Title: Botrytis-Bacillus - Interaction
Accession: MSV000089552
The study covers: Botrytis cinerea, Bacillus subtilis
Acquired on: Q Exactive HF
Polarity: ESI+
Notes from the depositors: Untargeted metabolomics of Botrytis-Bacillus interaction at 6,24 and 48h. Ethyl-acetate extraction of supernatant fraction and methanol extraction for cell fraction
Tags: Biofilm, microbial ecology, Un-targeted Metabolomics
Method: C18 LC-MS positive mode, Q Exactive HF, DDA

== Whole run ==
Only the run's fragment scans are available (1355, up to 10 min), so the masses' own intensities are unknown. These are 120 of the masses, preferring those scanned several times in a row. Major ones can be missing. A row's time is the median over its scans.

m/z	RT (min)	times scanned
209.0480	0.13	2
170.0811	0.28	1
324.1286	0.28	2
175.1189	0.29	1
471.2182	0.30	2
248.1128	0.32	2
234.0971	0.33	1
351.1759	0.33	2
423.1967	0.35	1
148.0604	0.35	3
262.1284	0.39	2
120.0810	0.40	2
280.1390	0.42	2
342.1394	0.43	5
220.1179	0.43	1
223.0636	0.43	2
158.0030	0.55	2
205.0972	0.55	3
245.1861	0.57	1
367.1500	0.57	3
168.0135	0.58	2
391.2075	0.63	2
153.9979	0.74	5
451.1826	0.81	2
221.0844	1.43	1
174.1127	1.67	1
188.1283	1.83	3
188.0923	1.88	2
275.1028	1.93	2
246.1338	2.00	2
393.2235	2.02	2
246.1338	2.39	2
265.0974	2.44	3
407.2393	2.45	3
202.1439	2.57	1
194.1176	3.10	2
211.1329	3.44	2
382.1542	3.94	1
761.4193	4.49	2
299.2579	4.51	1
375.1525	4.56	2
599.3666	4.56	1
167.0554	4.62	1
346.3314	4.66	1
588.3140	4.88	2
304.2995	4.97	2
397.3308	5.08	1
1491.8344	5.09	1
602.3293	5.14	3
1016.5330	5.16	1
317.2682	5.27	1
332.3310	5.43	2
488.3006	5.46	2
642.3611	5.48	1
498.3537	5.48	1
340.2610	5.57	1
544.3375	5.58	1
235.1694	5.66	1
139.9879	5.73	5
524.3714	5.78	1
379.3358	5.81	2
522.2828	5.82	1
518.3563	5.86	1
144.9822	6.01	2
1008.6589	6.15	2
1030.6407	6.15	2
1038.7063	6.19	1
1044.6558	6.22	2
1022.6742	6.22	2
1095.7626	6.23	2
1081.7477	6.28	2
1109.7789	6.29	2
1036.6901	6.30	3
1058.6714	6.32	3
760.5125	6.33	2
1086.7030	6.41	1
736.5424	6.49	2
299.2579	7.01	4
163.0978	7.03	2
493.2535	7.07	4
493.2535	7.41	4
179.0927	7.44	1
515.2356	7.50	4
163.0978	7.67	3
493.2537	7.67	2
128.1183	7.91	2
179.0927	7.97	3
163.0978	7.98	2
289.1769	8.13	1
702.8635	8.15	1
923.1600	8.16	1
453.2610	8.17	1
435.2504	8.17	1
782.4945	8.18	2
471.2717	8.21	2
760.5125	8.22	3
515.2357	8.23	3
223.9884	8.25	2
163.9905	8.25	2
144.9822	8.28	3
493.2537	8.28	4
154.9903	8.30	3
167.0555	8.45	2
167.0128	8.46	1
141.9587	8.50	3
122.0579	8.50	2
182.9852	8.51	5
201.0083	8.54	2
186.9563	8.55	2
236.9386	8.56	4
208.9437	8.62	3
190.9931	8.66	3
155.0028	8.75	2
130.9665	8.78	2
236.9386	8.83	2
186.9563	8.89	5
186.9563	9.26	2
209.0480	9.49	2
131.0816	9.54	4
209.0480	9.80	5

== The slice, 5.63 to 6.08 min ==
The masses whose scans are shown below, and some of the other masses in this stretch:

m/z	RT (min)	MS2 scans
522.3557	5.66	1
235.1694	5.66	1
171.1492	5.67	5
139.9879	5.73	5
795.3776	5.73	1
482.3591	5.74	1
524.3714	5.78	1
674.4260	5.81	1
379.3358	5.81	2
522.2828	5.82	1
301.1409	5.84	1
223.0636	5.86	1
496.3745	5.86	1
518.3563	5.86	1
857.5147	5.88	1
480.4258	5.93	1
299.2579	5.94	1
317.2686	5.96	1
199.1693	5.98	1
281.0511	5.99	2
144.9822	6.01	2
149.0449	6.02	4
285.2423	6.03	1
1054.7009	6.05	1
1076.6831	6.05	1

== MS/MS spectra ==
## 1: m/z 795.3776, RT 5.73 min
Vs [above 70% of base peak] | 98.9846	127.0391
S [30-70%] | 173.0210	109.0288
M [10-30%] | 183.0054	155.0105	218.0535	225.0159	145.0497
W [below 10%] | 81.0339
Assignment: Best ion formula, uncertain: C33H64O19P+.
Peaks: 81.0339: C5H5O+; 98.9846: H4O4P+; 109.0288: C6H5O2+; 127.0391: C6H7O3+; 145.0497: C6H9O4+; 155.0105: C3H8O5P+; 173.0210: C3H10O6P+; 183.0054: C4H8O6P+; 225.0159: C6H10O7P+

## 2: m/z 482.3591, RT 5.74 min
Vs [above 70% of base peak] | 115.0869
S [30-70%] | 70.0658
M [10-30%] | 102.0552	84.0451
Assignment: C26H48N3O5+; most likely C26H47N3O5 as [M+H]+. No structure assigned.
Peaks: 70.0658: C4H8N+; 84.0451: C4H6NO+; 102.0552: C4H8NO2+; 115.0869: C5H11N2O+
Candidates for C26H47N3O5 [M+H]+, with the chance of each: CCCCCCCCCCCCCCCC(=O)NC(CCC(=O)O)C(=O)NC1CCCNC1=O (in silico) (13%); none of these (87%)

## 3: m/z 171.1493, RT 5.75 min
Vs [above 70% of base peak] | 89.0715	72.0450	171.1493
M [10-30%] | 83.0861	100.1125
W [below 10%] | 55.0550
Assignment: C9H19N2O+; most likely C9H18N2O as [M+H]+. No structure assigned.
Peaks: 55.0550: C4H7+; 72.0450: C3H6NO+ loss of C6H13N; 83.0861: C6H11+ loss of C3H8N2O; 89.0715: C3H9N2O+ loss of C6H10; 100.1125: C6H14N+ loss of C3H5NO; 171.1493: C9H19N2O+ (precursor)
Candidates for C9H18N2O [M+H]+, with the chance of each: 3-Cyclohexyl-1,1-dimethylurea, CN(C)C(=O)NC1CCCCC1 (28%); none of these (72%)

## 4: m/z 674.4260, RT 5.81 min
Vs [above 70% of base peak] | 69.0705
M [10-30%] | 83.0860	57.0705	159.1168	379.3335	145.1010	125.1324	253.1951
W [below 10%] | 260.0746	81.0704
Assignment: Fragments with one fitting formula: 159.1168 C12H15+, 125.1324 C9H17+, 83.0860 C6H11+, 81.0704 C6H9+.

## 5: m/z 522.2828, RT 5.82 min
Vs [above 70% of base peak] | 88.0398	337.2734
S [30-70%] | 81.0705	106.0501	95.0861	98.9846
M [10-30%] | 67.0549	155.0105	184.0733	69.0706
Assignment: A weak lead: LPS 18:2, C24H44NO9P, [M+H]+.
Peaks: 67.0549: C5H7+; 69.0706: C5H9+; 81.0705: C6H9+; 88.0398: C3H6NO2+; 95.0861: C7H11+; 98.9846: H4O4P+; 106.0501: C3H8NO3+; 155.0105: C3H8O5P+; 184.0733: C5H15NO4P+; 337.2734: C21H37O3+

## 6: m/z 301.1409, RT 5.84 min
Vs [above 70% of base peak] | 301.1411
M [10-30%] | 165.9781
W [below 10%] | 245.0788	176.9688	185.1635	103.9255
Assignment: Best ion formula, uncertain: C16H22NaO4+.

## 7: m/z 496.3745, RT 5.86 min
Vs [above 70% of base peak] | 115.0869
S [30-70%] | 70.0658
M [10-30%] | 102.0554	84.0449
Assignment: Best ion formula, uncertain: C27H50N3O5+.
Peaks: 70.0658: C4H8N+; 84.0449: C4H6NO+; 102.0554: C4H8NO2+; 115.0869: C5H11N2O+

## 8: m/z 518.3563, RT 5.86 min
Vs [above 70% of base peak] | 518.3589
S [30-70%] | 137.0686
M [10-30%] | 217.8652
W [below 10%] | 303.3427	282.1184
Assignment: C27H49N3NaO5+; most likely C27H49N3O5 as [M+Na]+. No structure assigned. Likely class: Carboxylic acids and derivatives. A better scan would help confirm this.
Peaks: 137.0686: C5H10N2NaO+; 518.3589: C27H49N3NaO5+ (precursor)

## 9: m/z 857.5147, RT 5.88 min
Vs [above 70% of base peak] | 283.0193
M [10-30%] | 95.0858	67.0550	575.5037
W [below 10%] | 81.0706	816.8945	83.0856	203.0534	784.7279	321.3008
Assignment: C43H79NaO13P+; most likely C43H79O13P as [M+Na]+. No structure assigned. Likely class: Glycerophospholipids. A better scan would help confirm this.
Peaks: 67.0550: C5H7+; 81.0706: C6H9+; 83.0856: C6H11+; 95.0858: C7H11+; 203.0534: C6H12NaO6+; 283.0193: C6H13NaO9P+

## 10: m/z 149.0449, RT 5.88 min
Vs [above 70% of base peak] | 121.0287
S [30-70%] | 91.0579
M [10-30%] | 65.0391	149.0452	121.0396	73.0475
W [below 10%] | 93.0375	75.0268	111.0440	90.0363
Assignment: Fragments with one fitting formula: 111.0440 C6H7O2+.

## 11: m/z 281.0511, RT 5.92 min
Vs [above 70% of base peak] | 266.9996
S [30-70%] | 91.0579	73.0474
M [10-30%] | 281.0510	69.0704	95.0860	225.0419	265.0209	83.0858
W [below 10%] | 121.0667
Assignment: Likely siloxane background ion.

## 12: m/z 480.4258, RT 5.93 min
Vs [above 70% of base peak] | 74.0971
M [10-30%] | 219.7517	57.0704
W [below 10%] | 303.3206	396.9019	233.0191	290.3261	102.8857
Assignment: Best ion formula, uncertain: C26H58NO6+. Likely class: Organooxygen compounds. A better scan would help confirm this.
Peaks: 57.0704: C4H9+

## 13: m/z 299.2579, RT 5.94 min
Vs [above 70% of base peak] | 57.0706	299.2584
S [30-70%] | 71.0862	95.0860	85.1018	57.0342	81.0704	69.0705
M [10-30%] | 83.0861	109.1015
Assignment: Likely the lipid MG 15:0 (C18H36O4, [M+H-H2O]+).
Peaks: 57.0342: C3H5O+; 57.0706: C4H9+; 69.0705: C5H9+; 71.0862: C5H11+; 81.0704: C6H9+; 83.0861: C6H11+; 85.1018: C6H13+; 95.0860: C7H11+; 109.1015: C8H13+; 299.2584: C18H35O3+ (precursor)

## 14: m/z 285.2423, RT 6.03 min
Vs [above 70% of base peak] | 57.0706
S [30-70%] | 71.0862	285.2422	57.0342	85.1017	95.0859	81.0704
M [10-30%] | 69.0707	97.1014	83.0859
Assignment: C17H33O3+; most likely C17H34O4 as [M+H-H2O]+. No structure assigned. Likely class: Glycerolipids.
Peaks: 57.0342: C3H5O+; 57.0706: C4H9+; 69.0707: C5H9+; 71.0862: C5H11+; 81.0704: C6H9+; 83.0859: C6H11+; 85.1017: C6H13+; 95.0859: C7H11+; 97.1014: C7H13+; 285.2422: C17H33O3+ (precursor)

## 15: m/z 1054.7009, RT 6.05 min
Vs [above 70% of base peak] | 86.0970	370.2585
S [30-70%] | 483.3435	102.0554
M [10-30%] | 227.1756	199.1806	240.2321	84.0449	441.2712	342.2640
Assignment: [M+H]+ of C53H95N7O14; a weak lead is CCC(C)CCCCCCCCC(O)CC(=O)NC(CCC(=O)O)C(=O)NC(CC(C)C)C(=O)NC(CC(C)C)C(=O)NC(C(=O)NC(CC(=O)O)C(=O)NC(CC(C)C)C(=O)NC(CC(C)C)C(=O)O)C(C)C or something close to it. Likely class: Carboxylic acids and derivatives.
Peaks: 84.0449: C4H6NO+; 86.0970: C5H12N+; 102.0554: C4H8NO2+; 199.1806: C11H23N2O+; 227.1756: C12H23N2O2+; 240.2321: C15H30NO+; 342.2640: C19H36NO4+; 483.3435: C26H47N2O6+
Candidates for C53H95N7O14 [M+H]+, with the chance of each: CCC(C)CCCCCCCCC(O)CC(=O)NC(CCC(=O)O)C(=O)NC(CC(C)C)C(=O)NC(CC(C)C)C(=O)NC(C(=O)NC(CC(=O)O)C(=O)NC(CC(C)C)C(=O)NC(CC(C)C)C(=O)O)C(C)C (19%); CC(C)CCCCCCCCCC(O)CC(=O)NC(CCC(=O)O)C(=O)NC(CC(C)C)C(=O)NC(CC(C)C)C(=O)NC(C(=O)NC(CC(=O)O)C(=O)NC(CC(C)C)C(=O)NC(CC(C)C)C(=O)O)C(C)C (12%); Gageostatin B, CCC(C)CC(C)CCCCCC(O)CC(=O)NC(CCC(=O)O)C(=O)NC(CC(C)C)C(=O)NC(CC(C)C)C(=O)NC(C(=O)NC(CC(=O)O)C(=O)NC(CC(C)C)C(=O)NC(CC(C)C)C(=O)O)C(C)C (5%); none of these (64%)

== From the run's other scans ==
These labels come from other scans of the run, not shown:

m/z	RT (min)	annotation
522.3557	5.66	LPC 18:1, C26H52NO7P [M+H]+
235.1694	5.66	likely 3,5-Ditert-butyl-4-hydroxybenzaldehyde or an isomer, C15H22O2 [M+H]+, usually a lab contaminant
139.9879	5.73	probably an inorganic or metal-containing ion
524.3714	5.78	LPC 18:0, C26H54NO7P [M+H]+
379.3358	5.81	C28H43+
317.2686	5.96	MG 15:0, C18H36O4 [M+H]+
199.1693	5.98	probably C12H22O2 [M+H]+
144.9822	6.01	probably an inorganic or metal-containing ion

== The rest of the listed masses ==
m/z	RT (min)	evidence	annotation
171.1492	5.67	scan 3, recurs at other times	probably C9H18N2O [M+H]+ (perhaps background, or a peak's tail)
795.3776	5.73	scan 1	tentatively C33H64O19P+
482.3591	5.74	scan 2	probably C26H47N3O5 [M+H]+
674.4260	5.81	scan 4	unlabelled
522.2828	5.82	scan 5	tentatively LPS 18:2, C24H44NO9P [M+H]+
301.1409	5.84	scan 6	tentatively C16H22NaO4+
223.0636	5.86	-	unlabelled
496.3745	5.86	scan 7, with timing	probably [M+H]+ of the molecule that gives 518.3563 (C27H49N3O5)
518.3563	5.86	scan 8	probably C27H49N3O5 [M+Na]+
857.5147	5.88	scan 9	probably C43H79O13P [M+Na]+
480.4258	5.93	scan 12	tentatively C26H58NO6+
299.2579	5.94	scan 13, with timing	probably [M+H-H2O]+ of the molecule that gives 317.2686 (MG 15:0)
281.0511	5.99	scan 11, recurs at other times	probably a siloxane background ion (perhaps background, or a peak's tail)
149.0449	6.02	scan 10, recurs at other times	unlabelled (perhaps background, or a peak's tail)
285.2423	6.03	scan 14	probably C17H34O4 [M+H-H2O]+
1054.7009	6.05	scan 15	tentatively CCC(C)CCCCCCCCC(O)CC(=O)NC(CCC(=O)O)C(=O)NC(CC(C)C)C(=O)NC(CC(C)C)C(=O)NC(C(=O)NC(CC(=O)O)C(=O)NC(CC(C)C)C(=O)NC(CC(C)C)C(=O)O)C(C)C or an isomer, C53H95N7O14 [M+H]+
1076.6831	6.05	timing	probably [M+Na]+ of the molecule that gives 1054.7009 (C53H95N7O14)

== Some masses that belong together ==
- At 5.86 min, 2 masses probably come from one molecule, C27H49N3O5: 518.3563 [M+Na]+ and 496.3745 [M+H]+.
- At 5.96 min, 2 masses probably come from one molecule, MG 15:0 (C18H36O4): 317.2686 [M+H]+ and 299.2579 [M+H-H2O]+.
- At 6.05 min, 2 masses probably come from one molecule, tentatively CCC(C)CCCCCCCCC(O)CC(=O)NC(CCC(=O)O)C(=O)NC(CC(C)C)C(=O)NC(CC(C)C)C(=O)NC(C(=O)NC(CC(=O)O)C(=O)NC(CC(C)C)C(=O)NC(CC(C)C)C(=O)O)C(C)C or an isomer (C53H95N7O14): 1054.7009 [M+H]+ and 1076.6831 [M+Na]+.